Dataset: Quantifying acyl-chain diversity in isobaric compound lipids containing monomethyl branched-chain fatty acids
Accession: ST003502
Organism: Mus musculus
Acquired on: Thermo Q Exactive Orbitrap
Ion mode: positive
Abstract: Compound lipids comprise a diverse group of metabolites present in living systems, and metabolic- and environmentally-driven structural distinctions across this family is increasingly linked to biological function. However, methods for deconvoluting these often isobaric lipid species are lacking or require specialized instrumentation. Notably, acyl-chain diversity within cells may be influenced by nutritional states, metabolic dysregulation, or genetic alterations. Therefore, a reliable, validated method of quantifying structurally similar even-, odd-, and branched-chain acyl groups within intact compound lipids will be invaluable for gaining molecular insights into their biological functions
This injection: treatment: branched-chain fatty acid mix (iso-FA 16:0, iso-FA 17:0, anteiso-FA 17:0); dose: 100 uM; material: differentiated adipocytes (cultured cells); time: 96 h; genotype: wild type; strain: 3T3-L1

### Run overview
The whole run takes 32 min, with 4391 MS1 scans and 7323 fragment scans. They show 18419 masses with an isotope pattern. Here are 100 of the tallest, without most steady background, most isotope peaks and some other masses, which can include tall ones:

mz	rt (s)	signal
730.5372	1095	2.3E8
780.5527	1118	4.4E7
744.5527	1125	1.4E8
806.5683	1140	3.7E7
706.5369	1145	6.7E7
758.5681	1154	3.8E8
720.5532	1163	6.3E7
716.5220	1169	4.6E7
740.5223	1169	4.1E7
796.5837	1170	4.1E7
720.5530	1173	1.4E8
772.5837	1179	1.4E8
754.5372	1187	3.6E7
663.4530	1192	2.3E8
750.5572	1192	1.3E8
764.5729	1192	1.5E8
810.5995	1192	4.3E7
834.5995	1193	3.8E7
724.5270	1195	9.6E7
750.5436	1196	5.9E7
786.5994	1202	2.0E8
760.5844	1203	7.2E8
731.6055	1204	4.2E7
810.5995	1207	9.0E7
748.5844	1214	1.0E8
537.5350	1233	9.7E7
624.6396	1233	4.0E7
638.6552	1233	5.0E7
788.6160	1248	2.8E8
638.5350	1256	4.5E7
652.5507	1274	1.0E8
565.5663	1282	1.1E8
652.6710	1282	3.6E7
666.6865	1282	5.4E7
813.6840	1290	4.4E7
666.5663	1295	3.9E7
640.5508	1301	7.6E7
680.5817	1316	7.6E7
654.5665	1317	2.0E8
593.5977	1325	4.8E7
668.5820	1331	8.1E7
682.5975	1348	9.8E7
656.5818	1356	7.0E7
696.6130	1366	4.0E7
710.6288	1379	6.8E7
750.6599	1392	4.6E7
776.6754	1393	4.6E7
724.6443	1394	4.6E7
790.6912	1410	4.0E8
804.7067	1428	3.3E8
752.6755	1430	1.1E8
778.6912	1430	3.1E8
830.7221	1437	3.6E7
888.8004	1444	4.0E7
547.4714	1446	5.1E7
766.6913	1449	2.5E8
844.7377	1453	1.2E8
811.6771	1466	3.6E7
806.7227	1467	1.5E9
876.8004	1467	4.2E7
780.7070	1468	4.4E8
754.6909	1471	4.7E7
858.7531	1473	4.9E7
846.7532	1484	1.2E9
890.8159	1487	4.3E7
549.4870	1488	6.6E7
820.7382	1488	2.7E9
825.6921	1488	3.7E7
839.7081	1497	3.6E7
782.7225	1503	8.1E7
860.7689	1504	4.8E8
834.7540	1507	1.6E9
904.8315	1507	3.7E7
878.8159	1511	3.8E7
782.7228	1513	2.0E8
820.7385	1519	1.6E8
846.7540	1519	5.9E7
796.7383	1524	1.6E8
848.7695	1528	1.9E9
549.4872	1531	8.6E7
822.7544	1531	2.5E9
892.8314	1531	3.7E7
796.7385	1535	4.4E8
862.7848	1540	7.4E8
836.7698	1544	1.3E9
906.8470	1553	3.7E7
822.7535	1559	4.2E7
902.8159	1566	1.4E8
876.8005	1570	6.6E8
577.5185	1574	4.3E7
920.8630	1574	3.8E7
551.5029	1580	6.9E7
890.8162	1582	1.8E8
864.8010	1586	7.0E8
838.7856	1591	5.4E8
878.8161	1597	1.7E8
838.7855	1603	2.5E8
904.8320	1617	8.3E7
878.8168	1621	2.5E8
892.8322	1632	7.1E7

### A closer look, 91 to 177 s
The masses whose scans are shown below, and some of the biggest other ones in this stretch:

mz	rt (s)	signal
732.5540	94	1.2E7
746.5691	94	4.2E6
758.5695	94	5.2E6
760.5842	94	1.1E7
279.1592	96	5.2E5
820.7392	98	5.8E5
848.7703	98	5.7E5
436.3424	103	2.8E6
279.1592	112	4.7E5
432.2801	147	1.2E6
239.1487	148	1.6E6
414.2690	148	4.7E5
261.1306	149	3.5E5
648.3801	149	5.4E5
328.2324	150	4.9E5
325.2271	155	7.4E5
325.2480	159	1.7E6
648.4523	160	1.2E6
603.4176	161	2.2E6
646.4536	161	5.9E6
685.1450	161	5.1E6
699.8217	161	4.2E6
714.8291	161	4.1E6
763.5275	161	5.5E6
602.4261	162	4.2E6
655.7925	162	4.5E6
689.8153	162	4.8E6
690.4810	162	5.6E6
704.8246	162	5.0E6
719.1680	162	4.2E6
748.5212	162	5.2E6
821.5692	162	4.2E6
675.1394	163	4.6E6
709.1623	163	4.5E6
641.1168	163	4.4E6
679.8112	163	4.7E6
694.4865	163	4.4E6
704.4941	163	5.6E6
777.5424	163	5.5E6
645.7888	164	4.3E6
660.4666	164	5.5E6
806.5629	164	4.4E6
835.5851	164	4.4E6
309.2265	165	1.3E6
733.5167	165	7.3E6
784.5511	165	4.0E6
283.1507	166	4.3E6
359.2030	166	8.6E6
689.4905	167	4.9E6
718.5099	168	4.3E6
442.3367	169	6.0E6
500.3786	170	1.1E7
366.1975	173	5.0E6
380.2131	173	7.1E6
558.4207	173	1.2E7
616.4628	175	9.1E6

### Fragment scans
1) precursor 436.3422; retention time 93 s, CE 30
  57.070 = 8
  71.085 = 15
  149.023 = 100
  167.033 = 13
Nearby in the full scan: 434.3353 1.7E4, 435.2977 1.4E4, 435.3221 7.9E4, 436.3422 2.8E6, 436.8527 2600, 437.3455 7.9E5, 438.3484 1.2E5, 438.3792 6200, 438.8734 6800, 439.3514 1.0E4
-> Ion C26H46NO4+, likely [M+NH4]+ of C26H42O4; structure open. Estimated probability 0.93.
Chance of each structure for C26H42O4 [M+NH4]+:
- Dinonyl phthalate, CCCCCCCCCOC(=O)c1ccccc1C(=O)OCCCCCCCCC: 0.11
- Octyl decyl phthalate, CCCCCCCCCCOC(=O)c1ccccc1C(=O)OCCCCCCCC: 0.05
- 1-O-heptyl 2-O-undecyl benzene-1,2-dicarboxylate, CCCCCCCCCCCOC(=O)c1ccccc1C(=O)OCCCCCCC: 0.04
- bis(2-ethylheptyl) benzene-1,2-dicarboxylate, CCCCCC(CC)COC(=O)c1ccccc1C(=O)OCC(CC)CCCCC: 0.03
- none of these: 0.77
Assigned peaks:
- 167.033 C8H7O4+
- 149.023 C8H5O3+
- 71.085 C5H11+
- 57.070 C4H9+

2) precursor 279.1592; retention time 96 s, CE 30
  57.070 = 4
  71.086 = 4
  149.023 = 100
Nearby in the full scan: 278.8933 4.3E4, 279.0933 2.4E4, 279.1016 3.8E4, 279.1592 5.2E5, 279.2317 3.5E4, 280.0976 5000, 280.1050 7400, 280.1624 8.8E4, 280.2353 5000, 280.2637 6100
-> [M+H]+ of C16H22O4; best candidate, uncertain: MEHP, CCCCC(CC)COC(=O)c1ccccc1C(=O)O. Estimated probability 0.65. Likely class: Benzene and substituted derivatives.
Chance of each structure for C16H22O4 [M+H]+:
- MEHP, CCCCC(CC)COC(=O)c1ccccc1C(=O)O: 0.65
- Octyl hydrogen phthalate, CCCCCCCCOC(=O)c1ccccc1C(=O)O: 0.04
- none of these: 0.31
Assigned peaks:
- 149.023 C8H5O3+ (C8H18O lost)
- 71.086 C5H11+
- 57.070 C4H9+

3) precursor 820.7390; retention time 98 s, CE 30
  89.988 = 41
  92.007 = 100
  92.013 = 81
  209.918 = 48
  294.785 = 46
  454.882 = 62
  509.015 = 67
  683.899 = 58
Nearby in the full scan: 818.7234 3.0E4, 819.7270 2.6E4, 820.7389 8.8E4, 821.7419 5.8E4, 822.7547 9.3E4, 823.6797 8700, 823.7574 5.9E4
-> The ion is C51H98NO6+. A better scan would help confirm this. Some main peaks are unassigned, so the spectrum may be mixed.

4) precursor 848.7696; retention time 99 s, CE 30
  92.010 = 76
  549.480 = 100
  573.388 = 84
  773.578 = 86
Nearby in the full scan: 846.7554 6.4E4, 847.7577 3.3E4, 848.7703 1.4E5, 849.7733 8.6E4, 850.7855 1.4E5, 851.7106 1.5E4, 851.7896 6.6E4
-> Best ion formula, uncertain: C53H102NO6+.

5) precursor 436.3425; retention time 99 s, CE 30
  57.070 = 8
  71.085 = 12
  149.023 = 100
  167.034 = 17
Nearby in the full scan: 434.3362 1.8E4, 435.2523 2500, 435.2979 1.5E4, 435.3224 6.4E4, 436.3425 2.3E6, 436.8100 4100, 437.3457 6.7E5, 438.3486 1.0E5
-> Ion C26H46NO4+, likely [M+NH4]+ of C26H42O4; structure open. Estimated probability 0.93. Likely class: Benzene and substituted derivatives.
Chance of each structure for C26H42O4 [M+NH4]+:
- Dinonyl phthalate, CCCCCCCCCOC(=O)c1ccccc1C(=O)OCCCCCCCCC: 0.11
- Octyl decyl phthalate, CCCCCCCCCCOC(=O)c1ccccc1C(=O)OCCCCCCCC: 0.05
- 1-O-heptyl 2-O-undecyl benzene-1,2-dicarboxylate, CCCCCCCCCCCOC(=O)c1ccccc1C(=O)OCCCCCCC: 0.04
- bis(2-ethylheptyl) benzene-1,2-dicarboxylate, CCCCCC(CC)COC(=O)c1ccccc1C(=O)OCC(CC)CCCCC: 0.03
- none of these: 0.77
Assigned peaks:
- 167.034 C8H7O4+
- 149.023 C8H5O3+
- 71.085 C5H11+
- 57.070 C4H9+

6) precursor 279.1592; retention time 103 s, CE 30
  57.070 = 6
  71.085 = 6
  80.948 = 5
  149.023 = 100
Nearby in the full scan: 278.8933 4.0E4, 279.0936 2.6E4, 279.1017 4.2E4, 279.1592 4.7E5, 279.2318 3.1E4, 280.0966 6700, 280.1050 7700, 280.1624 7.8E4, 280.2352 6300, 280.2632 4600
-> [M+H]+ of C16H22O4; best candidate, uncertain: MEHP, CCCCC(CC)COC(=O)c1ccccc1C(=O)O. Estimated probability 0.65.
Chance of each structure for C16H22O4 [M+H]+:
- MEHP, CCCCC(CC)COC(=O)c1ccccc1C(=O)O: 0.65
- Octyl hydrogen phthalate, CCCCCCCCOC(=O)c1ccccc1C(=O)O: 0.04
- none of these: 0.31
Assigned peaks:
- 149.023 C8H5O3+ (C8H18O lost)
- 71.085 C5H11+
- 57.070 C4H9+

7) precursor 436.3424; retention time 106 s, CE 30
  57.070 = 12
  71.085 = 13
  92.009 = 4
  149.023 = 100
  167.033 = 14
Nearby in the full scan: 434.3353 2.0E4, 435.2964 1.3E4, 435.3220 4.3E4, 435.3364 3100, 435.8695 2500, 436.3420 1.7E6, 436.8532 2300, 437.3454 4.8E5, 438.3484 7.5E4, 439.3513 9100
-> Ion C26H46NO4+, likely [M+NH4]+ of C26H42O4; structure open. Estimated probability 0.92. Likely class: Benzene and substituted derivatives.
Chance of each structure for C26H42O4 [M+NH4]+:
- Dinonyl phthalate, CCCCCCCCCOC(=O)c1ccccc1C(=O)OCCCCCCCCC: 0.11
- Octyl decyl phthalate, CCCCCCCCCCOC(=O)c1ccccc1C(=O)OCCCCCCCC: 0.05
- 1-O-heptyl 2-O-undecyl benzene-1,2-dicarboxylate, CCCCCCCCCCCOC(=O)c1ccccc1C(=O)OCCCCCCC: 0.04
- bis(2-ethylheptyl) benzene-1,2-dicarboxylate, CCCCCC(CC)COC(=O)c1ccccc1C(=O)OCC(CC)CCCCC: 0.03
- none of these: 0.77
Assigned peaks:
- 167.033 C8H7O4+
- 149.023 C8H5O3+
- 71.085 C5H11+
- 57.070 C4H9+

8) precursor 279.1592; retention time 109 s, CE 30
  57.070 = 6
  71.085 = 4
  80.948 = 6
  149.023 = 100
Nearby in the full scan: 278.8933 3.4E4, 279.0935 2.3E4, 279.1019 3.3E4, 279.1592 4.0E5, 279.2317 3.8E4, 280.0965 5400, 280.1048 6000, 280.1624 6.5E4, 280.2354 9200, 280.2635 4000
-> [M+H]+ of C16H22O4; best candidate, uncertain: MEHP, CCCCC(CC)COC(=O)c1ccccc1C(=O)O. Estimated probability 0.65. Likely class: Benzene and substituted derivatives.
Chance of each structure for C16H22O4 [M+H]+:
- MEHP, CCCCC(CC)COC(=O)c1ccccc1C(=O)O: 0.65
- Octyl hydrogen phthalate, CCCCCCCCOC(=O)c1ccccc1C(=O)O: 0.04
- none of these: 0.31
Assigned peaks:
- 149.023 C8H5O3+ (C8H18O lost)
- 71.085 C5H11+
- 57.070 C4H9+

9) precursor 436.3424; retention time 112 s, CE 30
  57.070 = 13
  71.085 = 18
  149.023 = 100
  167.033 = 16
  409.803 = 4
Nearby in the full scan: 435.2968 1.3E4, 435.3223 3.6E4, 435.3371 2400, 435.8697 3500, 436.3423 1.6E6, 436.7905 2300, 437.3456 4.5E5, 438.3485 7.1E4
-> Ion C26H46NO4+, likely [M+NH4]+ of C26H42O4; structure open. Estimated probability 0.92.
Chance of each structure for C26H42O4 [M+NH4]+:
- Dinonyl phthalate, CCCCCCCCCOC(=O)c1ccccc1C(=O)OCCCCCCCCC: 0.11
- Octyl decyl phthalate, CCCCCCCCCCOC(=O)c1ccccc1C(=O)OCCCCCCCC: 0.05
- 1-O-heptyl 2-O-undecyl benzene-1,2-dicarboxylate, CCCCCCCCCCCOC(=O)c1ccccc1C(=O)OCCCCCCC: 0.04
- bis(2-ethylheptyl) benzene-1,2-dicarboxylate, CCCCCC(CC)COC(=O)c1ccccc1C(=O)OCC(CC)CCCCC: 0.03
- none of these: 0.77
Assigned peaks:
- 167.033 C8H7O4+
- 149.023 C8H5O3+
- 71.085 C5H11+
- 57.070 C4H9+

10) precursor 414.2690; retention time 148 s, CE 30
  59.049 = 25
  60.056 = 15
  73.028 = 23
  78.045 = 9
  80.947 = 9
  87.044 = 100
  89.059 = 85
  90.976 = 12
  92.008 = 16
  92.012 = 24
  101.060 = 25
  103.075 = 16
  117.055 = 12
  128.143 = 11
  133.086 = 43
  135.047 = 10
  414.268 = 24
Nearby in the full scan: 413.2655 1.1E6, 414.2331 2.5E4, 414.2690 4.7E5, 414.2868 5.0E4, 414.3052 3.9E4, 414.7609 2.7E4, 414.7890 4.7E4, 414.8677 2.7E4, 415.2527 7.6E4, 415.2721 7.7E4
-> Best ion formula, uncertain: C18H40NO9+. Estimated probability 0.83.
Assigned peaks:
- 414.268 C18H40NO9+ (precursor)
- 133.086 C6H13O3+
- 117.055 C5H9O3+
- 103.075 C5H11O2+
- 101.060 C5H9O2+
- 89.059 C4H9O2+
- 87.044 C4H7O2+
- 73.028 C3H5O2+
- 59.049 C3H7O+

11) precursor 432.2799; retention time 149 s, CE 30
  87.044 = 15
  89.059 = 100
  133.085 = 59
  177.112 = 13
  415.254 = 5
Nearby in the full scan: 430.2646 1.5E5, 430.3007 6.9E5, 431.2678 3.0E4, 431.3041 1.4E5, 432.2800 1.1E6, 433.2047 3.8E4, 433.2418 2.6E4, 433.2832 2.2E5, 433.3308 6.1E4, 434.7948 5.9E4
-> Likely Nonaethylene glycol, OCCOCCOCCOCCOCCOCCOCCOCCOCCO (C18H38O10, [M+NH4]+). Estimated probability 0.87. Likely class: Organooxygen compounds.
Chance of each structure for C18H38O10 [M+NH4]+:
- Nonaethylene glycol, OCCOCCOCCOCCOCCOCCOCCOCCOCCO: 0.87
- none of these: 0.13
Assigned peaks:
- 177.112 C8H17O4+
- 133.085 C6H13O3+
- 89.059 C4H9O2+
- 87.044 C4H7O2+

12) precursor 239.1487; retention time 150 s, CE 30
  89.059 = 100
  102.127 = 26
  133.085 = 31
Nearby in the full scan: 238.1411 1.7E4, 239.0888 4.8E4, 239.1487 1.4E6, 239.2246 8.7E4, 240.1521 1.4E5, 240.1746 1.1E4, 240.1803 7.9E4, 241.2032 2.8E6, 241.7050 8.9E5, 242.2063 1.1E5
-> Likely pentaethylene glycol, OCCOCCOCCOCCOCCO (C10H22O6, [M+H]+). Estimated probability 0.88. Likely class: Organooxygen compounds.
Chance of each structure for C10H22O6 [M+H]+:
- pentaethylene glycol, OCCOCCOCCOCCOCCO: 0.88
- none of these: 0.12
Assigned peaks:
- 133.085 C6H13O3+ (C4H10O3 lost)
- 89.059 C4H9O2+ (C6H14O4 lost)

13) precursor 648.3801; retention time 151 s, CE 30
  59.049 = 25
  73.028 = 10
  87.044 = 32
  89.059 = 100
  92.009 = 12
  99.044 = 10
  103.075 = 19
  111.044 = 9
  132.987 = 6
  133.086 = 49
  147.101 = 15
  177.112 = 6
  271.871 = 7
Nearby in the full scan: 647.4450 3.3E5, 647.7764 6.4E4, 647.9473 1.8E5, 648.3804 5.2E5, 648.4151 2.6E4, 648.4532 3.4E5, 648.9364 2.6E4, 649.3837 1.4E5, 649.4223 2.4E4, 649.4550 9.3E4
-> Ion C28H58NO15+, likely [M+NH4]+ of C28H54O15; structure open. A better scan would help confirm this. Estimated probability 0.78. The spectrum may be mixed.
Chance of each structure for C28H54O15 [M+NH4]+:
- O=C(O)CCCCC(=O)OCCOCCOCCOCCOCCOCCOCCOCCOCCOCCOCCO: 0.14
- OCCOCCOCCOCCOCCOCCOC1COC2C(OCCOCCOCCOCCOCCO)COC12 (in silico): 0.04
- none of these: 0.82
Assigned peaks:
- 177.112 C8H17O4+
- 147.101 C7H15O3+
- 133.086 C6H13O3+
- 111.044 C6H7O2+
- 103.075 C5H11O2+
- 99.044 C5H7O2+
- 89.059 C4H9O2+
- 87.044 C4H7O2+
- 73.028 C3H5O2+
- 59.049 C3H7O+

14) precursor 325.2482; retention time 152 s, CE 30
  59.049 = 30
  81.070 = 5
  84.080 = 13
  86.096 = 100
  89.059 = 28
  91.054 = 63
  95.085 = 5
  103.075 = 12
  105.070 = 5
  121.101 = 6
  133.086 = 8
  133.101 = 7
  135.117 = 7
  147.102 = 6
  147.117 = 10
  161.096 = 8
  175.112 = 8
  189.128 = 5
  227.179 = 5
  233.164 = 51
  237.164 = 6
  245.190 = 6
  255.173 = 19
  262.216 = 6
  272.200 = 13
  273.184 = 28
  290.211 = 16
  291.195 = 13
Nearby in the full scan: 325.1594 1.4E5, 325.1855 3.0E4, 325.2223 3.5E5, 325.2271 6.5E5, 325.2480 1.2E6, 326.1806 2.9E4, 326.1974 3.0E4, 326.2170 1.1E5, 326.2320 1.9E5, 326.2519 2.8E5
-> Best ion formula, uncertain: C18H33N2O3+. The call may need more than this one scan. Estimated probability 0.61. The spectrum may be mixed.
Assigned peaks:
- 290.211 C18H28NO2+ (H2O + NH3 lost)
- 272.200 C18H26NO+ (2 H2O + NH3 lost)
- 262.216 C17H28NO+ (CH5NO2 lost)
- 245.190 C17H25O+
- 227.179 C17H23+
- 175.112 C12H15O+
- 161.096 C11H13O+
- 147.117 C11H15+ (C7H18N2O3 lost)
- 147.102 C7H15O3+ (C11H18N2 lost)
- 135.117 C10H15+ (C8H18N2O3 lost)
- 133.101 C10H13+ (C8H20N2O3 lost)
- 121.101 C9H13+
- 105.070 C8H9+
- 103.075 C5H11O2+
- 95.085 C7H11+
- 91.054 C7H7+
- 86.096 C5H12N+
- 84.080 C5H10N+
- 81.070 C6H9+
- 59.049 C3H7O+

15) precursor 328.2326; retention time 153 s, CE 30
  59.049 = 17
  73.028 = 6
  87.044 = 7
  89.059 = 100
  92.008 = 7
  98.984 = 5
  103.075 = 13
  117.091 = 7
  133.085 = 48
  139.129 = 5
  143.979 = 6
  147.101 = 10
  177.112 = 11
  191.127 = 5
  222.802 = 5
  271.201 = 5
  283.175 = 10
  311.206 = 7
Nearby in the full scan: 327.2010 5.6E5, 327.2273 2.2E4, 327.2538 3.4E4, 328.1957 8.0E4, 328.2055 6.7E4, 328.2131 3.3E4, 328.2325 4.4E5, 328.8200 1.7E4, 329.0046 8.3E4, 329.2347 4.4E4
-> [M+NH4]+ of C14H30O7; best candidate, uncertain: COCCOCCOCCOCCOCCOCCOC. Estimated probability 0.58. Likely class: Organooxygen compounds.
Chance of each structure for C14H30O7 [M+NH4]+:
- COCCOCCOCCOCCOCCOCCOC: 0.58
- none of these: 0.42
Assigned peaks:
- 311.206 C14H31O7+ (NH3 lost)
- 283.175 C12H27O7+ (C2H7N lost)
- 177.112 C8H17O4+
- 147.101 C7H15O3+
- 133.085 C6H13O3+
- 117.091 C6H13O2+
- 103.075 C5H11O2+
- 89.059 C4H9O2+
- 87.044 C4H7O2+
- 73.028 C3H5O2+
- 59.049 C3H7O+

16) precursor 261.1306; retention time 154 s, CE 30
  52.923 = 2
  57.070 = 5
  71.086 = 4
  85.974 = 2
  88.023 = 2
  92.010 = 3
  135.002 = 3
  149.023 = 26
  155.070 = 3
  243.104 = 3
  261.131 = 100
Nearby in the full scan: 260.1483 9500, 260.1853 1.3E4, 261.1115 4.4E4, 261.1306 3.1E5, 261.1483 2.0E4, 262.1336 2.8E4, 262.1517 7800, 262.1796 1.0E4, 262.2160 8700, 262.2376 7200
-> Elutes with scan 12, and the two masses fit one molecule, C10H22O6, as [M+H]+ there and [M+Na]+ here. The ion is then C10H22NaO6+.

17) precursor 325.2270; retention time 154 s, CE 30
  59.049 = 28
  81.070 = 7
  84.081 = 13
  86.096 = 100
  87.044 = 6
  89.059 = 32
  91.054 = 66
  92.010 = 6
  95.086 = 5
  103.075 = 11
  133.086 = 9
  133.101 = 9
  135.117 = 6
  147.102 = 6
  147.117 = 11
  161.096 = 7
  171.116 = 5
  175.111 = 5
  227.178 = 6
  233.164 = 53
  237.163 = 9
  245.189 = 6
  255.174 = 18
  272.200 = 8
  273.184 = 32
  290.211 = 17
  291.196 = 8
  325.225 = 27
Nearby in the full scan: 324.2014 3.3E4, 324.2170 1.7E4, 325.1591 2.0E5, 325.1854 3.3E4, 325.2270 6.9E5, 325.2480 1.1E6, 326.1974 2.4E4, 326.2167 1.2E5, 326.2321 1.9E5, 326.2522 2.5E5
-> Likely Denatonium, CC[N+](CC)(CC(=O)Nc1c(C)cccc1C)Cc1ccccc1 (C21H29N2O, [M]+). Estimated probability 0.83. Likely class: Carboxylic acids and derivatives. The spectrum may be mixed.
Chance of each structure for C21H29N2O [M]+:
- Denatonium, CC[N+](CC)(CC(=O)Nc1c(C)cccc1C)Cc1ccccc1: 0.83
- none of these: 0.17
Assigned peaks:
- 325.225 C21H29N2O+ (precursor)
- 272.200 C18H26NO+ (C3H3N lost)
- 255.174 C18H23O+ (C3H6N2 lost)
- 245.189 C17H25O+ (C4H4N2 lost)
- 237.163 C18H21+ (C3H8N2O lost)
- 233.164 C14H21N2O+ (C7H8 lost)
- 227.178 C17H23+ (C4H6N2O lost)
- 175.111 C12H15O+ (C9H14N2 lost)
- 171.116 C13H15+ (C8H14N2O lost)
- 161.096 C11H13O+ (C10H16N2 lost)
- 147.117 C11H15+ (C10H14N2O lost)
- 135.117 C10H15+ (C11H14N2O lost)
- 133.101 C10H13+ (C11H16N2O lost)
- 95.086 C7H11+
- 91.054 C7H7+ benzyl/tropylium
- 86.096 C5H12N+
- 84.081 C5H10N+
- 81.070 C6H9+
- 59.049 C3H7O+

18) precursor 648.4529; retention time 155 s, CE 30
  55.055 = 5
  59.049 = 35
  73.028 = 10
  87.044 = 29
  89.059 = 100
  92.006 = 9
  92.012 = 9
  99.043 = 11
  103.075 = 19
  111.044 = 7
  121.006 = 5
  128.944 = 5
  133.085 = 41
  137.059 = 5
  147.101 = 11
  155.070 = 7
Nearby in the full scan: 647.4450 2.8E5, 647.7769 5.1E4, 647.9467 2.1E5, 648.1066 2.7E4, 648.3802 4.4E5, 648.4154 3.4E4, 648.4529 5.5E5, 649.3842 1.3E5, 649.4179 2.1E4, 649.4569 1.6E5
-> Ion C30H66NO13+, likely [M+NH4]+ of C30H62O13; structure open. Estimated probability 0.82. The spectrum may be mixed.
Assigned peaks:
- 155.070 C8H11O3+
- 147.101 C7H15O3+
- 137.059 C8H9O2+
- 133.085 C6H13O3+
- 111.044 C6H7O2+
- 103.075 C5H11O2+
- 99.043 C5H7O2+
- 89.059 C4H9O2+
- 87.044 C4H7O2+
- 73.028 C3H5O2+
- 59.049 C3H7O+
- 55.055 C4H7+

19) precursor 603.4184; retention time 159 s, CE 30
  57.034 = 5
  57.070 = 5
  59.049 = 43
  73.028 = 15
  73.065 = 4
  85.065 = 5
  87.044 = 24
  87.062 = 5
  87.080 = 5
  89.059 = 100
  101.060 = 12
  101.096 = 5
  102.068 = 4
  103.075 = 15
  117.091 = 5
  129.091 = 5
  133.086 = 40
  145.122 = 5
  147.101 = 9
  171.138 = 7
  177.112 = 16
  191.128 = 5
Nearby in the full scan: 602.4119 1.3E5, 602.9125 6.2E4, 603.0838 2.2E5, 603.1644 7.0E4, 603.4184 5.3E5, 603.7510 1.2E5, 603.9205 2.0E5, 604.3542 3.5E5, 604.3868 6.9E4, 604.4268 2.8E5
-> By mass alone: 147.101 C7H15O3+, 145.122 C8H17O2+, 133.086 C6H13O3+, 103.075 C5H11O2+, 101.060 C5H9O2+, 89.059 C4H9O2+, 87.044 C4H7O2+, 73.028 C3H5O2+, 59.049 C3H7O+, 57.034 C3H5O+. Often a marker: 133.086 (polyethylene glycol unit), 89.059 (polyethylene glycol unit); isomers are possible. The spectrum may be mixed.

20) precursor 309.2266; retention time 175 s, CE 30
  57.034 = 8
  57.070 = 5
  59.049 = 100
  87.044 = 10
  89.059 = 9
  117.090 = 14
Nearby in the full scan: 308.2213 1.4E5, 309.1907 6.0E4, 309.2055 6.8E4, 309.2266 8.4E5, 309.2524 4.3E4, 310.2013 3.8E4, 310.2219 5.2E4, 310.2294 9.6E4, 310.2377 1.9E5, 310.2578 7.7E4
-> Ion C15H33O6+, likely [M+H]+ of C15H32O6; structure open. Estimated probability 0.97. Likely class: Organooxygen compounds.
Chance of each structure for C15H32O6 [M+H]+:
- PPG (5), CC(O)COC(C)COC(C)COC(C)COC(C)CO: 0.28
- CC(O)COCC(C)OC(C)COCC(C)OC(C)CO: 0.08
- CC(O)COC(C)COCC(C)OCC(C)OCC(C)O: 0.04
- OCCCOCCCOCCCOCCCOCCCO: 0.03
- none of these: 0.57
Assigned peaks:
- 117.090 C6H13O2+ (C9H20O4 lost)
- 89.059 C4H9O2+
- 87.044 C4H7O2+
- 59.049 C3H7O+
- 57.070 C4H9+
- 57.034 C3H5O+

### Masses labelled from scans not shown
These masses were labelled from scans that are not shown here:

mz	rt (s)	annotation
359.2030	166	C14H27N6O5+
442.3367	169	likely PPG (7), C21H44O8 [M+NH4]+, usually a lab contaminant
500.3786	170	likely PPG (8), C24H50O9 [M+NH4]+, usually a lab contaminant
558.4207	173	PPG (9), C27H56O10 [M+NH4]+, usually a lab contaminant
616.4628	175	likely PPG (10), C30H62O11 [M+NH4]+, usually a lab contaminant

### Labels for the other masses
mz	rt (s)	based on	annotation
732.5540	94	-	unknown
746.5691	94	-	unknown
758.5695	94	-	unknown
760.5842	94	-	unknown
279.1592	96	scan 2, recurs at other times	tentatively MEHP, C16H22O4 [M+H]+, usually a lab contaminant (perhaps background, or a peak's tail)
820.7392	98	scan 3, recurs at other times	probably C51H98NO6+ (the spectrum may be mixed) (perhaps background, or a peak's tail)
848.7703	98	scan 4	tentatively C53H102NO6+
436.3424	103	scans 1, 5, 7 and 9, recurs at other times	probably C26H42O4 [M+NH4]+ (perhaps background, or a peak's tail)
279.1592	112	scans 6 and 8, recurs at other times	tentatively MEHP, C16H22O4 [M+H]+, usually a lab contaminant (perhaps background, or a peak's tail)
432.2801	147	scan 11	likely Nonaethylene glycol, C18H38O10 [M+NH4]+, usually a lab contaminant
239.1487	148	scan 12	likely pentaethylene glycol, C10H22O6 [M+H]+, usually a lab contaminant
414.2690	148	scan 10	tentatively C18H40NO9+
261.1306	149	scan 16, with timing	probably [M+Na]+ of the molecule that gives 239.1487 (likely pentaethylene glycol), usually a lab contaminant
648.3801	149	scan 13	probably C28H54O15 [M+NH4]+ (the spectrum may be mixed)
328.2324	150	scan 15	tentatively COCCOCCOCCOCCOCCOCCOC, C14H30O7 [M+NH4]+, usually a lab contaminant
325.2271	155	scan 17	likely Denatonium, C21H29N2O [M]+ (the spectrum may be mixed), usually a lab contaminant
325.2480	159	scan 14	tentatively C18H33N2O3+ (the spectrum may be mixed)
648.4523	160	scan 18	probably C30H62O13 [M+NH4]+ (the spectrum may be mixed)
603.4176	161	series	likely an ethoxylated polymer, one of a series with steps of C2H4O
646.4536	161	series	likely an ethoxylated polymer, one of a series with steps of C2H4O
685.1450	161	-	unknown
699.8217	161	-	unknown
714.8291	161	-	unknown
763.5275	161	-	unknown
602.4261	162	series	likely an ethoxylated polymer, one of a series with steps of C2H4O
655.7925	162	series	likely an ethoxylated polymer, one of a series with steps of C2H4O
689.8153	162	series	likely an ethoxylated polymer, one of a series with steps of C2H4O
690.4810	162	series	likely an ethoxylated polymer, one of a series with steps of C2H4O
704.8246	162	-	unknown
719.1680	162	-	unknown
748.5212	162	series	likely an ethoxylated polymer, one of a series with steps of C2H4O
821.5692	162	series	likely an ethoxylated polymer, one of a series with steps of C2H4O
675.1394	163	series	likely an ethoxylated polymer, one of a series with steps of C2H4O
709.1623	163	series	likely an ethoxylated polymer, one of a series with steps of C2H4O
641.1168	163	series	likely an ethoxylated polymer, one of a series with steps of C2H4O
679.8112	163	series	likely an ethoxylated polymer, one of a series with steps of C2H4O
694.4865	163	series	likely an ethoxylated polymer, one of a series with steps of C2H4O
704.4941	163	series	likely an ethoxylated polymer, one of a series with steps of C2H4O
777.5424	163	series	likely an ethoxylated polymer, one of a series with steps of C2H4O
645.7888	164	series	likely an ethoxylated polymer, one of a series with steps of C2H4O
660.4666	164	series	likely an ethoxylated polymer, one of a series with steps of C2H4O
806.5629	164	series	likely an ethoxylated polymer, one of a series with steps of C2H4O
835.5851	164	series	likely an ethoxylated polymer, one of a series with steps of C2H4O
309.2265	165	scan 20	probably C15H32O6 [M+H]+
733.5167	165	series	likely an ethoxylated polymer, one of a series with steps of C2H4O
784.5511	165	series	likely an ethoxylated polymer, one of a series with steps of C2H4O
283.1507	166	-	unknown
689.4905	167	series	likely an ethoxylated polymer, one of a series with steps of C2H4O
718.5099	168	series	likely an ethoxylated polymer, one of a series with steps of C2H4O
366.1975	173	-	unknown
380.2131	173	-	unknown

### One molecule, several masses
- At 148 s, 2 masses probably come from one molecule, likely pentaethylene glycol (C10H22O6), usually a lab contaminant: 239.1487 [M+H]+ and 261.1306 [M+Na]+.